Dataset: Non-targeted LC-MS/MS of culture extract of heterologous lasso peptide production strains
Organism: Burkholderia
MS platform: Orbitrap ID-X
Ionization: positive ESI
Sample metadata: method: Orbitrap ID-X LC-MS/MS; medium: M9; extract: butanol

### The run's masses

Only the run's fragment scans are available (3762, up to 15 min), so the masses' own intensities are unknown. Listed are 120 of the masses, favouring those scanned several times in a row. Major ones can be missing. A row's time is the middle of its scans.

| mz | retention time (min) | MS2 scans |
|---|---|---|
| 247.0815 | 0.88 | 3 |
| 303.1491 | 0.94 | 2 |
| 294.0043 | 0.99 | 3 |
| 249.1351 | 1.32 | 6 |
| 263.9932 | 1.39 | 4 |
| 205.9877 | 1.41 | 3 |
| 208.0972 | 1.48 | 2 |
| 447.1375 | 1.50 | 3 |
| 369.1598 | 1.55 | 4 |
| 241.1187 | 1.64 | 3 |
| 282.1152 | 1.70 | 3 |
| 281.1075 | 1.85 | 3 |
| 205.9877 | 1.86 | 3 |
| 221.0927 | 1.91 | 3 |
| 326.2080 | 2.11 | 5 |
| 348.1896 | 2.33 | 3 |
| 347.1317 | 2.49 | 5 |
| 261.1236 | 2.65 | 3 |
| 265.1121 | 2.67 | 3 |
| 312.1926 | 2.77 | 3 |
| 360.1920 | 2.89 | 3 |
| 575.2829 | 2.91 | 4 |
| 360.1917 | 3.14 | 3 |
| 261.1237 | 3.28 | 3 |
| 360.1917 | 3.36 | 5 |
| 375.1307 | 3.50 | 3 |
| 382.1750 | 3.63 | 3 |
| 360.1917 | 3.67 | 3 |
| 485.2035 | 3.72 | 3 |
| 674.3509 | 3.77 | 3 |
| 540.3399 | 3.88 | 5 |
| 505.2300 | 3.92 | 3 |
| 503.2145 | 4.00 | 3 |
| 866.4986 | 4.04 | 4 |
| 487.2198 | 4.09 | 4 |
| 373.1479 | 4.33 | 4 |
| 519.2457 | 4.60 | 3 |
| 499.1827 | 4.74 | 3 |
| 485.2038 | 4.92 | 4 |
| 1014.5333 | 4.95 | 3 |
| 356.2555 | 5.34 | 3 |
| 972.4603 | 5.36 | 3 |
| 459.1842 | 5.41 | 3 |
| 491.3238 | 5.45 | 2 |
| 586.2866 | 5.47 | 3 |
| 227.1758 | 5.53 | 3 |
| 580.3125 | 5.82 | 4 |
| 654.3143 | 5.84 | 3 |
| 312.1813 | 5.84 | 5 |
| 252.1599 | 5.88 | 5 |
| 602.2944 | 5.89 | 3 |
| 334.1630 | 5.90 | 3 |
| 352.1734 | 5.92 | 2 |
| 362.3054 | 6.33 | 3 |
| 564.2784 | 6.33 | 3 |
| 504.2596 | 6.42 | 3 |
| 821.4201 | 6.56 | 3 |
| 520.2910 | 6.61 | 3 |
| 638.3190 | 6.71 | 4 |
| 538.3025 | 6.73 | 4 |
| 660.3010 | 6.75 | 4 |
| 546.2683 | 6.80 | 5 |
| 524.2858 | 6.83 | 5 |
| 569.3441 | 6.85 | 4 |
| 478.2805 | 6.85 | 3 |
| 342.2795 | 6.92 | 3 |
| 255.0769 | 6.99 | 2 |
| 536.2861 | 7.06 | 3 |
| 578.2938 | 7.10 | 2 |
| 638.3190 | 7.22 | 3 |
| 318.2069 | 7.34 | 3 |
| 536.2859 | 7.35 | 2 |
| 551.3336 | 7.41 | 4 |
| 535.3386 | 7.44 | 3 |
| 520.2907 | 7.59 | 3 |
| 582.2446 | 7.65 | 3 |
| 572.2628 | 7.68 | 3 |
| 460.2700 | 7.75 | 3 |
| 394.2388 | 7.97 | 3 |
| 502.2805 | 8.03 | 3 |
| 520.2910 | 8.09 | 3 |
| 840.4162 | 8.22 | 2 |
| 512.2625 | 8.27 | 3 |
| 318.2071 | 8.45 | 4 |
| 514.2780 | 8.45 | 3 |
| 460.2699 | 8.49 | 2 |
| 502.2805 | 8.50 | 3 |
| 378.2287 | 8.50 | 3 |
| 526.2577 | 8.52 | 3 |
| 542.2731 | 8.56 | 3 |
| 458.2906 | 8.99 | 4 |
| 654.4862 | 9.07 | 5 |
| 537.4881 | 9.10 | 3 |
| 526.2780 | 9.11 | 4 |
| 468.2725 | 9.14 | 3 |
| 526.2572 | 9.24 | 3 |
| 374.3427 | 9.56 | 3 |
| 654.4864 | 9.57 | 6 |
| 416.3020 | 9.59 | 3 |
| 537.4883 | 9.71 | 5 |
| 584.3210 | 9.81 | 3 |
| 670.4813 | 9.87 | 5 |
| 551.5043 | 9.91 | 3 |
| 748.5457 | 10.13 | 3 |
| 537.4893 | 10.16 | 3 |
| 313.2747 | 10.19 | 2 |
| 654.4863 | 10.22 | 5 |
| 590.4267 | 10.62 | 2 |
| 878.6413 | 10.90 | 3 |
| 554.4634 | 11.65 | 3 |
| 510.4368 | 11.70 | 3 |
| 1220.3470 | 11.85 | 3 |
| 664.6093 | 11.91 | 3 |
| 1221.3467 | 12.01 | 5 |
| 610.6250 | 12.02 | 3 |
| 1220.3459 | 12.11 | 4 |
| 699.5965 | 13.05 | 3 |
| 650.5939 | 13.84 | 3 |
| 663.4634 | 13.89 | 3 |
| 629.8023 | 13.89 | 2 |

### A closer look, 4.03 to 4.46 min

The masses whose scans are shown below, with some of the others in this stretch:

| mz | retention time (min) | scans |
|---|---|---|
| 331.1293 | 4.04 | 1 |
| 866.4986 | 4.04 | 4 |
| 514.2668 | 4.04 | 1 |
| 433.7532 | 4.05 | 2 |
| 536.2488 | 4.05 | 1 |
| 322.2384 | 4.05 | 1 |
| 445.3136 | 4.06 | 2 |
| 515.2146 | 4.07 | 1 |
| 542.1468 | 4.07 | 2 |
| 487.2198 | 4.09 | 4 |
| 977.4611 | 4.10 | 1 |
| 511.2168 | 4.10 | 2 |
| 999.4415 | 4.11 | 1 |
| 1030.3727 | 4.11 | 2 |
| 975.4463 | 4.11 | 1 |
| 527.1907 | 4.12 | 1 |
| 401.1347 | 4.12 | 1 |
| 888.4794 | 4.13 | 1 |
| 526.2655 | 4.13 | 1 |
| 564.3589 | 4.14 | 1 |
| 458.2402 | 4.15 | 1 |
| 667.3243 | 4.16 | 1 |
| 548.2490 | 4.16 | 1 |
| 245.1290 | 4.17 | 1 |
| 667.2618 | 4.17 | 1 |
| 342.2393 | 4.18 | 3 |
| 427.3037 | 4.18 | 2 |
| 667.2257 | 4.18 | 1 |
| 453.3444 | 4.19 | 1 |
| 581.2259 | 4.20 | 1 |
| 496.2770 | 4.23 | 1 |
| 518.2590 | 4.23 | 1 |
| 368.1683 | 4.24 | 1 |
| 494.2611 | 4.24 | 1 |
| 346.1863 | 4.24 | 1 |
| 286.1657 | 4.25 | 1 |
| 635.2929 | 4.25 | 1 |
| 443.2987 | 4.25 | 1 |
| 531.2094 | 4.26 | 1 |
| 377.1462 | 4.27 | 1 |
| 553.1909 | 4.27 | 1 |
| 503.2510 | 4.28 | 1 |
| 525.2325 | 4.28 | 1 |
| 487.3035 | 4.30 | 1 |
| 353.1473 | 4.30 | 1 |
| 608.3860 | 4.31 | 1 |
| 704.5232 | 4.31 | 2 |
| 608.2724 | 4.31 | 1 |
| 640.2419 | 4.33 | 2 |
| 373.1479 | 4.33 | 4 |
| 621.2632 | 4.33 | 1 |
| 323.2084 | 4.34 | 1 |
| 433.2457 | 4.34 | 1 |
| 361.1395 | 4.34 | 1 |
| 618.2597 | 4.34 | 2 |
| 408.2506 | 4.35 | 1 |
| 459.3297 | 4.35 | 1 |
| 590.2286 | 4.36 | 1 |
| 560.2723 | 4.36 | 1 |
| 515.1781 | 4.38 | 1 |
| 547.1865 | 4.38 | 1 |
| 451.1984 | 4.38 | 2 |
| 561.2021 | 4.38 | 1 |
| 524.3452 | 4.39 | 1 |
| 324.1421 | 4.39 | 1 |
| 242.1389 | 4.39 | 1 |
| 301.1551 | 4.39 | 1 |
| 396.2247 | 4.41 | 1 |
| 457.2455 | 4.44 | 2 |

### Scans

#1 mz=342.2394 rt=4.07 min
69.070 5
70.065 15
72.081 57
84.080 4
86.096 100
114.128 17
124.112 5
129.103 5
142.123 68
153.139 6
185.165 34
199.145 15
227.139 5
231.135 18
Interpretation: Composition C17H32N3O4+; not identified further.
Peaks:
m/z 69.070 C5H9+
m/z 70.065 C4H8N+
m/z 72.081 C4H10N+
m/z 84.080 C5H10N+
m/z 86.096 C5H12N+
m/z 114.128 C7H16N+
m/z 124.112 C8H14N+
m/z 129.103 C6H13N2O+
m/z 142.123 C8H16NO+
m/z 153.139 C9H17N2+ (loss of C8H15NO4)
m/z 185.165 C10H21N2O+ (loss of C7H11NO3)
m/z 199.145 C10H19N2O2+ (loss of C7H13NO2)
m/z 227.139 C11H19N2O3+ (loss of C6H13NO)
m/z 231.135 C10H19N2O4+ (loss of C7H13N)

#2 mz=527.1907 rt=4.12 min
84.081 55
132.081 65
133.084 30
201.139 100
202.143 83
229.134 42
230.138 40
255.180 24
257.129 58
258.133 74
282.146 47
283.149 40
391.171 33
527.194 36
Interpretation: Tentatively Cepaciachelin, NCCCCNC(=O)C(CCCCNC(=O)c1cccc(O)c1O)NC(=O)c1cccc(O)c1O (C24H32N4O7, [M+K]+). Another ion of the same compound would help confirm this.
Peaks:
m/z 84.081 C5H10N+
m/z 132.081 C9H10N+
m/z 201.139 C13H17N2+
m/z 258.133 C12H20NO5+
m/z 282.146 C13H25KNO3+
m/z 283.149 C10H23N2O7+
m/z 527.194 C24H32KN4O7+ precursor

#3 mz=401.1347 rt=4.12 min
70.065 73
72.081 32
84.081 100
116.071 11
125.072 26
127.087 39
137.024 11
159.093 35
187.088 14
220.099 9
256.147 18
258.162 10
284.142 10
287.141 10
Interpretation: Low-mass fragments fit 84.081 C5H10N+, 72.081 C4H10N+, 70.065 C4H8N+.

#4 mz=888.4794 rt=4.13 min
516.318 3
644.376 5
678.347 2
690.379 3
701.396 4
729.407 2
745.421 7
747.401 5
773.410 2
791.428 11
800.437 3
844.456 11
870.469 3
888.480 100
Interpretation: Ion C40H67N9NaO12+, likely [M+Na]+ of C40H67N9O12; structure open. Another ion of the same compound would help confirm this.
Peaks:
m/z 747.401 C33H56N8NaO10+ (loss of C7H11NO2)
m/z 773.410 C38H57N6O11+
m/z 800.437 C37H61N8NaO10+•
m/z 870.469 C40H65N9NaO11+ (loss of H2O)
m/z 888.480 C40H67N9NaO12+ precursor

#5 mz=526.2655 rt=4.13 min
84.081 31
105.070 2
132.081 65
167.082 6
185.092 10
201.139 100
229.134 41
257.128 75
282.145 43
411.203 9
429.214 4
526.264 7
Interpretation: Low-mass fragments fit 167.082 C8H11N2O2+, 132.081 C9H10N+, 84.081 C5H10N+.

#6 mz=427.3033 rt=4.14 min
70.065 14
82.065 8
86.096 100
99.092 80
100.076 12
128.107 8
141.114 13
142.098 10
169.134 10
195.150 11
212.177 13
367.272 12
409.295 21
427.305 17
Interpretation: Level 2: leupeptin | C20H38N6O4 | [M+H]+ | CC(=O)NC(CC(C)C)C(=O)NC(CC(C)C)C(=O)NC(C=O)CCCN=C(N)N No standard was run, so an isomer is possible.
Peaks:
m/z 70.065 C4H8N+
m/z 82.065 C5H8N+
m/z 86.096 C5H12N+
m/z 99.092 C5H11N2+
m/z 100.076 C5H10NO+
m/z 128.107 C7H14NO+
m/z 141.114 C6H13N4+
m/z 142.098 C6H12N3O+
m/z 195.150 C11H19N2O+
m/z 212.177 C11H22N3O+
m/z 427.305 C20H39N6O4+ precursor

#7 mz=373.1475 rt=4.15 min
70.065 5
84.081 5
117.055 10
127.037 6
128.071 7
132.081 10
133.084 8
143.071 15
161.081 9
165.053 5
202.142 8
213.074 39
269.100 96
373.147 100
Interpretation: Tentative composition C15H26NaO9+.
Ranked candidates for C15H26O9 [M+Na]+:
CC(O)CC(=O)OC(C)CC(=O)OC(C)CC(=O)OCC(O)CO 0.07
2,3-bis(3-hydroxybutanoyloxy)propyl 3-hydroxybutanoate, CC(O)CC(=O)OCC(COC(=O)CC(C)O)OC(=O)CC(C)O 0.05
something else 0.88
Peaks:
m/z 117.055 C5H9O3+
m/z 127.037 C4H8NaO3+
m/z 143.071 C7H11O3+
m/z 161.081 C7H13O4+
m/z 165.053 C7H10NaO3+
m/z 213.074 C8H14NaO5+ (loss of C7H12O4)
m/z 269.100 C11H18NaO6+ (loss of C4H8O3)
m/z 373.147 C15H26NaO9+ precursor

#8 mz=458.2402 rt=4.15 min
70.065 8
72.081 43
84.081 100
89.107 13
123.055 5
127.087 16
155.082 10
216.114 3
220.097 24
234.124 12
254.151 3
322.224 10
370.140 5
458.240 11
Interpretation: Ion C23H32N5O5+, likely [M+H]+ of C23H31N5O5; structure open.
Ranked candidates for C23H31N5O5 [M+H]+:
NCCCCNC(=O)C(CCCCNC(=O)c1cccc(O)c1O)NC(=O)c1cccnc1 (in silico) 0.17
something else 0.83
Peaks:
m/z 70.065 C4H8N+
m/z 72.081 C4H10N+
m/z 84.081 C5H10N+
m/z 89.107 C4H13N2+
m/z 123.055 C6H7N2O+
m/z 127.087 C6H11N2O+
m/z 155.082 C7H11N2O2+
m/z 220.097 C12H14NO3+
m/z 234.124 C12H16N3O2+
m/z 322.224 C16H28N5O2+ (loss of C7H4O3)
m/z 370.140 C19H20N3O5+ (loss of C4H12N2)
m/z 458.240 C23H32N5O5+ precursor

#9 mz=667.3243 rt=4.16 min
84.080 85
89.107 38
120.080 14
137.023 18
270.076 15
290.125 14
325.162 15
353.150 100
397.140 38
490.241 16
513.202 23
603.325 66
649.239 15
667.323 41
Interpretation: Low-mass fragments fit 120.080 C8H10N+, 89.107 C4H13N2+, 84.080 C5H10N+.

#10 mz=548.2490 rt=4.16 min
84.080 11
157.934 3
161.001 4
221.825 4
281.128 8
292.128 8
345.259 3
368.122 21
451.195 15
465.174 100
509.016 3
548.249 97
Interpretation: Tentative composition C24H39KN5O7+. Another ion of the same compound would help confirm this.
Peaks:
m/z 84.080 C5H10N+
m/z 281.128 C17H17N2O2+
m/z 292.128 C9H23KN3O5+
m/z 368.122 C14H23KN3O6+ (loss of C10H16N2O)
m/z 451.195 C19H32KN4O6+ (loss of C5H7NO)
m/z 465.174 C19H30KN4O7+ (loss of C5H9N)
m/z 548.249 C24H39KN5O7+ precursor

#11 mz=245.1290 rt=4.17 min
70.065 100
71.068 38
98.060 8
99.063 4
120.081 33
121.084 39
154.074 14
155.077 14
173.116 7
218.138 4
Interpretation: Tentatively cyclo(L-Phe-D-Pro), O=C1NC(Cc2ccccc2)C(=O)N2CCCC12 or a related isomer (C14H16N2O2, [M+H]+). Likely class: Carboxylic acids and derivatives.
Ranked candidates for C14H16N2O2 [M+H]+:
cyclo(L-Phe-D-Pro), O=C1NC(Cc2ccccc2)C(=O)N2CCCC12 0.48
something else 0.52
Peaks:
m/z 70.065 C4H8N+ (loss of C10H9NO2)
m/z 98.060 C5H8NO+ (loss of C9H9NO)
m/z 120.081 C8H10N+ (loss of C6H7NO2)
m/z 154.074 C7H10N2O2+•

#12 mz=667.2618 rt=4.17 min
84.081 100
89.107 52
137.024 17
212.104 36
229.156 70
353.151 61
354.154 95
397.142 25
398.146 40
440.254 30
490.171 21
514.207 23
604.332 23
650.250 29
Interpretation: Low-mass fragments fit 89.107 C4H13N2+, 84.081 C5H10N+.

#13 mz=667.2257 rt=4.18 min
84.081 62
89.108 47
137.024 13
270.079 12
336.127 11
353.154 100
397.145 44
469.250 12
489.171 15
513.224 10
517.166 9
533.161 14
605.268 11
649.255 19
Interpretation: Low-mass fragments fit 89.108 C4H13N2+, 84.081 C5H10N+.

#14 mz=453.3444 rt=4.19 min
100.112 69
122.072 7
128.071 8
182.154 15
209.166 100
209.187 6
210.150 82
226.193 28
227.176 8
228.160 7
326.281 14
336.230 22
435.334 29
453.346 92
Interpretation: Composition C24H45N4O4+; not identified further.
Peaks:
m/z 100.112 C6H14N+
m/z 122.072 C6H8N3+
m/z 128.071 C6H10NO2+
m/z 182.154 C11H20NO+
m/z 209.166 C12H21N2O+
m/z 210.150 C12H20NO2+
m/z 227.176 C12H23N2O2+
m/z 326.281 C18H36N3O2+ (loss of C6H9NO2)
m/z 435.334 C24H43N4O3+ (loss of H2O)
m/z 453.346 C24H45N4O4+ precursor

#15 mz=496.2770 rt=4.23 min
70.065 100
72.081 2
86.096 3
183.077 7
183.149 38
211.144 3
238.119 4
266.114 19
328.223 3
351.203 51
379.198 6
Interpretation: Ion C23H38N5O7+, likely [M+H]+ of C23H37N5O7; structure open.
Ranked candidates for C23H37N5O7 [M+H]+:
CCC(C)C(NC(=O)C1CCCN1C(=O)CNC(=O)C1CCC(=O)N1)C(=O)NC(C(=O)O)C(C)C (in silico) 0.08
CC(C)CC(NC(=O)C1CCCN1C(=O)CNC(=O)C1CCC(=O)N1)C(=O)NC(C(=O)O)C(C)C (in silico) 0.06
something else 0.86
Peaks:
m/z 70.065 C4H8N+
m/z 183.077 C8H11N2O3+
m/z 183.149 C10H19N2O+
m/z 266.114 C12H16N3O4+
m/z 351.203 C17H27N4O4+ (loss of C6H11NO3)
m/z 379.198 C18H27N4O5+ (loss of C5H11NO2)

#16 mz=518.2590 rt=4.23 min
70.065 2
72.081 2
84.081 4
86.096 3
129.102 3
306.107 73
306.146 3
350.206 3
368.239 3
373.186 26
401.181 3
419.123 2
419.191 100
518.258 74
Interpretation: Comes out with scan 15, and together they fit one molecule, C23H37N5O7, as [M+H]+ there and [M+Na]+ here. So this ion is probably C23H37N5NaO7+.
Ranked candidates for C23H37N5O7 [M+Na]+:
CCC(C)C(NC(=O)C1CCCN1C(=O)CNC(=O)C1CCC(=O)N1)C(=O)NC(C(=O)O)C(C)C (in silico) 0.15
CC(C)CC(NC(=O)C1CCCN1C(=O)CNC(=O)C1CCC(=O)N1)C(=O)NC(C(=O)O)C(C)C (in silico) 0.07
something else 0.78
Peaks:
m/z 306.107 C12H17N3NaO5+
m/z 373.186 C17H26N4NaO4+ (loss of C6H11NO3)
m/z 518.258 C23H37N5NaO7+ precursor

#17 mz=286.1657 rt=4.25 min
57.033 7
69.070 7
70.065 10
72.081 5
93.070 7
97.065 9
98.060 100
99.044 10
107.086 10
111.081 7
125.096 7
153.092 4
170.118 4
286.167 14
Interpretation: Composition C14H24NO5+; not identified further.
Peaks:
m/z 57.033 C3H5O+
m/z 69.070 C5H9+
m/z 70.065 C4H8N+
m/z 72.081 C4H10N+
m/z 93.070 C7H9+ (loss of C7H15NO5)
m/z 97.065 C6H9O+ (loss of C8H15NO4)
m/z 98.060 C5H8NO+ (loss of C9H16O4)
m/z 99.044 C5H7O2+ (loss of C9H17NO3)
m/z 107.086 C8H11+ (loss of C6H13NO5)
m/z 111.081 C7H11O+ (loss of C7H13NO4)
m/z 125.096 C8H13O+ (loss of C6H11NO4)
m/z 153.092 C9H13O2+ (loss of C5H11NO3)
m/z 170.118 C9H16NO2+ (loss of C5H8O3)
m/z 286.167 C14H24NO5+ precursor

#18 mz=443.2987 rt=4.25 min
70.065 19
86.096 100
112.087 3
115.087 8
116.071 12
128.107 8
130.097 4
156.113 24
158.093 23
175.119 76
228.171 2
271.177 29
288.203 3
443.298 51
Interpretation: Ion C20H39N6O5+, likely [M+H]+ of C20H38N6O5; structure open.
Peaks:
m/z 70.065 C4H8N+
m/z 86.096 C5H12N+
m/z 115.087 C5H11N2O+
m/z 116.071 C5H10NO2+
m/z 128.107 C7H14NO+
m/z 156.113 C7H14N3O+
m/z 158.093 C6H12N3O2+
m/z 175.119 C6H15N4O2+
m/z 271.177 C12H23N4O3+ (loss of C8H16N2O2)
m/z 443.298 C20H39N6O5+ precursor

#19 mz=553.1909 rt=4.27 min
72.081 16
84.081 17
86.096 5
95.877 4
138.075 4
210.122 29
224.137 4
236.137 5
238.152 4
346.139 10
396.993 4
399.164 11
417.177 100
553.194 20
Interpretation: Low-mass fragments fit 86.096 C5H12N+, 84.081 C5H10N+, 72.081 C4H10N+.

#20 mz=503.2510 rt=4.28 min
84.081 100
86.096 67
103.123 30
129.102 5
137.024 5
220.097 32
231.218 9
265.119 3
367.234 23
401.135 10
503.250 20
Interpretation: Ion C25H35N4O7+, likely [M+H]+ of C25H34N4O7; structure open.
Ranked candidates for C25H34N4O7 [M+H]+:
NCCCCCNC(=O)C(CCCCNC(=O)c1cccc(O)c1O)NC(=O)c1cccc(O)c1O (in silico) 0.12
CNCCCCNC(=O)C(CCCCNC(=O)c1cccc(O)c1O)NC(=O)c1cccc(O)c1O (in silico) 0.08
something else 0.80
Peaks:
m/z 84.081 C5H10N+
m/z 86.096 C5H12N+
m/z 103.123 C5H15N2+
m/z 129.102 C6H13N2O+
m/z 137.024 C7H5O3+
m/z 220.097 C12H14NO3+
m/z 231.218 C11H27N4O+
m/z 367.234 C18H31N4O4+ (loss of C7H4O3)
m/z 401.135 C20H21N2O7+ (loss of C5H14N2)
m/z 503.250 C25H35N4O7+ precursor

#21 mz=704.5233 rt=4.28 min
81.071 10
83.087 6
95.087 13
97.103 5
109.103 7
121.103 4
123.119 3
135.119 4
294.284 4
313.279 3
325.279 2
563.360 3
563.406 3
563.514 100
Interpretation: Composition C38H75NO8P+; not identified further. Likely class: Glycerophospholipids.
Peaks:
m/z 563.514 C33H72O4P+ (loss of C5H3NO4)

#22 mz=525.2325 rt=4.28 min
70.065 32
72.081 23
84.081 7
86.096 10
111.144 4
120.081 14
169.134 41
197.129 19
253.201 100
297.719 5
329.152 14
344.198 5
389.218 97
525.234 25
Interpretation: Appears at about the same time as scan 20, and the two masses fit one molecule, C25H34N4O7, as [M+H]+ there and [M+Na]+ here. So this ion is probably C25H34N4NaO7+.
Peaks:
m/z 70.065 C4H8N+
m/z 72.081 C4H10N+
m/z 84.081 C5H10N+
m/z 86.096 C5H12N+
m/z 120.081 C8H10N+
m/z 169.134 C9H17N2O+
m/z 253.201 C11H26N4NaO+
m/z 329.152 C21H22NaO2+ (loss of C4H12N4O5)
m/z 389.218 C20H29N4O4+ (loss of C5H5NaO3)
m/z 525.234 C25H34N4NaO7+ precursor

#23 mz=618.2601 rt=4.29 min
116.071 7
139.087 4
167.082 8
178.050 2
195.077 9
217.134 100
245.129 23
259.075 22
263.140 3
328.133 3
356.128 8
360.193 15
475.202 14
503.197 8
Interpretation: Ion C29H40N5O8S+, likely [M+H]+ of C29H39N5O8S; structure open.
Ranked candidates for C29H39N5O8S [M+H]+:
CS(=O)CCC(NC(=O)C1CCC(=O)N1)C(=O)N1CCCC1C(=O)NC(Cc1ccccc1)C(=O)N1CCCC1C(=O)O (in silico) 0.12
something else 0.88
Peaks:
m/z 116.071 C5H10NO2+
m/z 167.082 C8H11N2O2+
m/z 195.077 C9H11N2O3+
m/z 217.134 C13H17N2O+
m/z 245.129 C14H17N2O2+
m/z 356.128 C15H22N3O5S+
m/z 475.202 C23H31N4O5S+ (loss of C6H9NO3)
m/z 503.197 C24H31N4O6S+ (loss of C5H9NO2)

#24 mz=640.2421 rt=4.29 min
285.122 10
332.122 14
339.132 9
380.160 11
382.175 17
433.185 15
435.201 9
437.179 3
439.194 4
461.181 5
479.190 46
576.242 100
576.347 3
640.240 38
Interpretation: Elutes with scan 23, and together they fit one molecule, C29H39N5O8S, as [M+H]+ there and [M+Na]+ here. That would make the ion C29H39N5NaO8S+.
Peaks:
m/z 576.242 C28H35N5NaO7+ (loss of CH4OS)
m/z 640.240 C29H39N5NaO8S+ precursor

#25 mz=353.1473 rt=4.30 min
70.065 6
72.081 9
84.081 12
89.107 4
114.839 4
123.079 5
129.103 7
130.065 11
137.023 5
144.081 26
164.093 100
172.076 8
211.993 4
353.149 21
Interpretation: Low-mass fragments fit 164.093 C7H10N5+, 144.081 C10H10N+, 130.065 C9H8N+, 129.103 C6H13N2O+, 84.081 C5H10N+, 72.081 C4H10N+, 70.065 C4H8N+. Candidate ion formulas, none certain: C16H17N8O2+ 0.29.

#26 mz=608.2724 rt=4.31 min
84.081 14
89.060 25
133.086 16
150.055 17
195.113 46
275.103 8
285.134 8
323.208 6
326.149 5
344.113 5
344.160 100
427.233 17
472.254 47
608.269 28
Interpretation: Tentative composition C29H39N5NaO8+. Another ion of the same compound would help confirm this.
Peaks:
m/z 84.081 C5H10N+
m/z 150.055 C8H8NO2+
m/z 195.113 C10H15N2O2+
m/z 275.103 C14H15N2O4+
m/z 285.134 C15H17N4O2+
m/z 326.149 C18H20N3O3+
m/z 344.113 C18H18NO6+
m/z 344.160 C18H22N3O4+
m/z 608.269 C29H39N5NaO8+ precursor

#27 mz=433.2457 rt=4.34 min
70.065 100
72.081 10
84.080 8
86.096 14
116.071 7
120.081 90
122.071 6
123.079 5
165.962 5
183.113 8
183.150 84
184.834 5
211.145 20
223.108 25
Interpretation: Ion C22H33N4O5+, likely [M+H]+ of C22H32N4O5; structure open. Likely class: Polypeptides.
Peaks:
m/z 70.065 C4H8N+
m/z 72.081 C4H10N+
m/z 84.080 C5H10N+
m/z 86.096 C5H12N+
m/z 116.071 C5H10NO2+
m/z 120.081 C8H10N+
m/z 122.071 C6H8N3+
m/z 183.113 C9H15N2O2+
m/z 183.150 C10H19N2O+
m/z 211.145 C11H19N2O2+
m/z 223.108 C11H15N2O3+

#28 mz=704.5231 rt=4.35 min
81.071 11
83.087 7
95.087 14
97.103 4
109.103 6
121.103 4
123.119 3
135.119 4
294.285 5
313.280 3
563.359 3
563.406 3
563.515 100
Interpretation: Composition C38H75NO8P+; not identified further. Likely class: Glycerophospholipids.
Peaks:
m/z 563.515 C33H72O4P+ (loss of C5H3NO4)

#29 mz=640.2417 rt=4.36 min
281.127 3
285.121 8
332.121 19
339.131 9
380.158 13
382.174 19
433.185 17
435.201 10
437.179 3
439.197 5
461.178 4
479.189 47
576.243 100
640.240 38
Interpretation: Comes out with scan 23, and together they fit one molecule, C29H39N5O8S, as [M+H]+ there and [M+Na]+ here. So this ion is probably C29H39N5NaO8S+.
Peaks:
m/z 285.121 C14H18N2NaO3+
m/z 576.243 C28H35N5NaO7+ (loss of CH4OS)
m/z 640.240 C29H39N5NaO8S+ precursor

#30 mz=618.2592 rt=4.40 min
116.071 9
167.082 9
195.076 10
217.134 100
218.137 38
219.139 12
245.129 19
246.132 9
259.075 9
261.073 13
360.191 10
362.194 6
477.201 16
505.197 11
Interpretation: Ion C29H40N5O8S+, likely [M+H]+ of C29H39N5O8S; structure open. A better scan would help confirm this.
Ranked candidates for C29H39N5O8S [M+H]+:
CS(=O)CCC(NC(=O)C1CCC(=O)N1)C(=O)N1CCCC1C(=O)NC(Cc1ccccc1)C(=O)N1CCCC1C(=O)O (in silico) 0.10
something else 0.90
Peaks:
m/z 116.071 C5H10NO2+
m/z 167.082 C8H11N2O2+
m/z 195.076 C9H11N2O3+
m/z 217.134 C13H17N2O+
m/z 245.129 C14H17N2O2+
m/z 261.073 C18H13S+
m/z 362.194 C24H28NS+
m/z 505.197 C28H29N2O7+

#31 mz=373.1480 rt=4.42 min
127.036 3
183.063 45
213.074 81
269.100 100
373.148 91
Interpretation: Tentative composition C15H26NaO9+.
Ranked candidates for C15H26O9 [M+Na]+:
CC(O)CC(=O)OC(C)CC(=O)OC(C)CC(=O)OCC(O)CO 0.08
2,3-bis(3-hydroxybutanoyloxy)propyl 3-hydroxybutanoate, CC(O)CC(=O)OCC(COC(=O)CC(C)O)OC(=O)CC(C)O 0.05
something else 0.87
Peaks:
m/z 183.063 C7H12NaO4+ (loss of C8H14O5)
m/z 213.074 C8H14NaO5+ (loss of C7H12O4)
m/z 269.100 C11H18NaO6+ (loss of C4H8O3)
m/z 373.148 C15H26NaO9+ precursor

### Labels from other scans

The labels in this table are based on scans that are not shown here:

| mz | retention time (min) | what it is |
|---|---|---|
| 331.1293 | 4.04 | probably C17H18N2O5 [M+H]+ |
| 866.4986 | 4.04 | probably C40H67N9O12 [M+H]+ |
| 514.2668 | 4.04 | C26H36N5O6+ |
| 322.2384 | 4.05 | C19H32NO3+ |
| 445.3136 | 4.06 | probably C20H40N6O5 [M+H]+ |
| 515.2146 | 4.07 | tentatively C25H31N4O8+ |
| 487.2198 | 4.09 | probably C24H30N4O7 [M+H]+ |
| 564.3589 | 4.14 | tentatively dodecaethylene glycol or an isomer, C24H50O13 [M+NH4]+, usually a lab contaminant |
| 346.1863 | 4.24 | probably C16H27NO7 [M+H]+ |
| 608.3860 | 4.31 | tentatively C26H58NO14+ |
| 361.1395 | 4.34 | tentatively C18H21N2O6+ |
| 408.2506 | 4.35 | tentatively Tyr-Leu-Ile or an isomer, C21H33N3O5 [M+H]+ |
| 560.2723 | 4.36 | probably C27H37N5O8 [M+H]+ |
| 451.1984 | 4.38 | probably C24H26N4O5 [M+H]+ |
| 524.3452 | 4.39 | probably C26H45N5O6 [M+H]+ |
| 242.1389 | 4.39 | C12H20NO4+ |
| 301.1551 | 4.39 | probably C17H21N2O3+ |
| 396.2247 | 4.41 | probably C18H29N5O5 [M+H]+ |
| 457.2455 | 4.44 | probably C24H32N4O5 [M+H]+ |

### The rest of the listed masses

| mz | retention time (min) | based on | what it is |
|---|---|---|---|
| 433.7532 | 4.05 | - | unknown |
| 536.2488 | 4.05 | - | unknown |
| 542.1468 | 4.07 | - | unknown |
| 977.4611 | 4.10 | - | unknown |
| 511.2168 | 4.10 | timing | probably [M+Na]+ of the molecule that gives 527.1907 (tentatively Cepaciachelin) |
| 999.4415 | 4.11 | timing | probably [2M+Na]+ of the molecule that gives 527.1907 (tentatively Cepaciachelin) |
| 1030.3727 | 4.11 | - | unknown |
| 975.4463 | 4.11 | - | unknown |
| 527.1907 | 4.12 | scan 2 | tentatively Cepaciachelin, C24H32N4O7 [M+K]+ |
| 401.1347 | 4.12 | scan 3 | unknown |
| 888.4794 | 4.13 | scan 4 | probably C40H67N9O12 [M+Na]+ |
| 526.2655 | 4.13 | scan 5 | unknown |
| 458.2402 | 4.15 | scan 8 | probably C23H31N5O5 [M+H]+ |
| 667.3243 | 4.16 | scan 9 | unknown |
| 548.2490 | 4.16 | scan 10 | tentatively C24H39KN5O7+ |
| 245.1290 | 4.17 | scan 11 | tentatively cyclo(L-Phe-D-Pro) or an isomer, C14H16N2O2 [M+H]+ |
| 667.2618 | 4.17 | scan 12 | unknown |
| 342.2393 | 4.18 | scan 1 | C17H32N3O4+ |
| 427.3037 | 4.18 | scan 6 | putatively leupeptin or an isomer, C20H38N6O4 [M+H]+ |
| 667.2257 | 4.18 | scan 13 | unknown |
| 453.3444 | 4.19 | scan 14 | C24H45N4O4+ |
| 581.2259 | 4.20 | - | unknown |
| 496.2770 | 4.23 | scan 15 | probably C23H37N5O7 [M+H]+ |
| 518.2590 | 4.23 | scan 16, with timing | probably [M+Na]+ of the molecule that gives 496.2770 (C23H37N5O7) |
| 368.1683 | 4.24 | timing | probably [M+Na]+ of the molecule that gives 346.1863 (C16H27NO7) |
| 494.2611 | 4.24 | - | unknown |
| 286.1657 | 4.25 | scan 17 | C14H24NO5+ |
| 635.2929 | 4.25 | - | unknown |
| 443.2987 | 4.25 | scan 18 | probably C20H38N6O5 [M+H]+ |
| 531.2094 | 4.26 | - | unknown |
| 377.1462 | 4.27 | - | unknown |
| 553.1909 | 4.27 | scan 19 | unknown |
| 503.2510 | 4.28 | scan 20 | probably C25H34N4O7 [M+H]+ |
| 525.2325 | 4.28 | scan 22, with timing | probably [M+Na]+ of the molecule that gives 503.2510 (C25H34N4O7) |
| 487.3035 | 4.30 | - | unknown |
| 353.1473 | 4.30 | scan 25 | unknown |
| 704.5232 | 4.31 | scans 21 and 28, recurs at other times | C38H75NO8P+ (perhaps background, or a peak's tail) |
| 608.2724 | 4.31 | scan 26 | tentatively C29H39N5NaO8+ |
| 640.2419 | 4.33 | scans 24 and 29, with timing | probably [M+Na]+ of the molecule that gives 618.2597 (C29H39N5O8S) |
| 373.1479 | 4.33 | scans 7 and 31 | tentatively C15H26NaO9+ |
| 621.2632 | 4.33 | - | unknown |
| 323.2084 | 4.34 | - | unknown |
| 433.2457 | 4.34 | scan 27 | probably C22H32N4O5 [M+H]+ |
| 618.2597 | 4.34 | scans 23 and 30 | probably C29H39N5O8S [M+H]+ |
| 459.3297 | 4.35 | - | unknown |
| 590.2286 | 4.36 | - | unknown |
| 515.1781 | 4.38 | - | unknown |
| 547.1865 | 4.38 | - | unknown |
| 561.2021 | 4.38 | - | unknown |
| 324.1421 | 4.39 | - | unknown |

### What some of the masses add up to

- At 4.12 min, 3 masses probably come from one molecule, tentatively Cepaciachelin (C24H32N4O7): 527.1907 [M+K]+, 511.2168 [M+Na]+ and 999.4415 [2M+Na]+.
- At 4.23 min, 2 masses probably come from one molecule, C23H37N5O7: 496.2770 [M+H]+ and 518.2590 [M+Na]+.
- At 4.24 min, 2 masses probably come from one molecule, C16H27NO7: 346.1863 [M+H]+ and 368.1683 [M+Na]+.
- At 4.28 min, 2 masses probably come from one molecule, C25H34N4O7: 503.2510 [M+H]+ and 525.2325 [M+Na]+.
- At 4.34 min, 2 masses probably come from one molecule, C29H39N5O8S: 618.2597 [M+H]+ and 640.2419 [M+Na]+.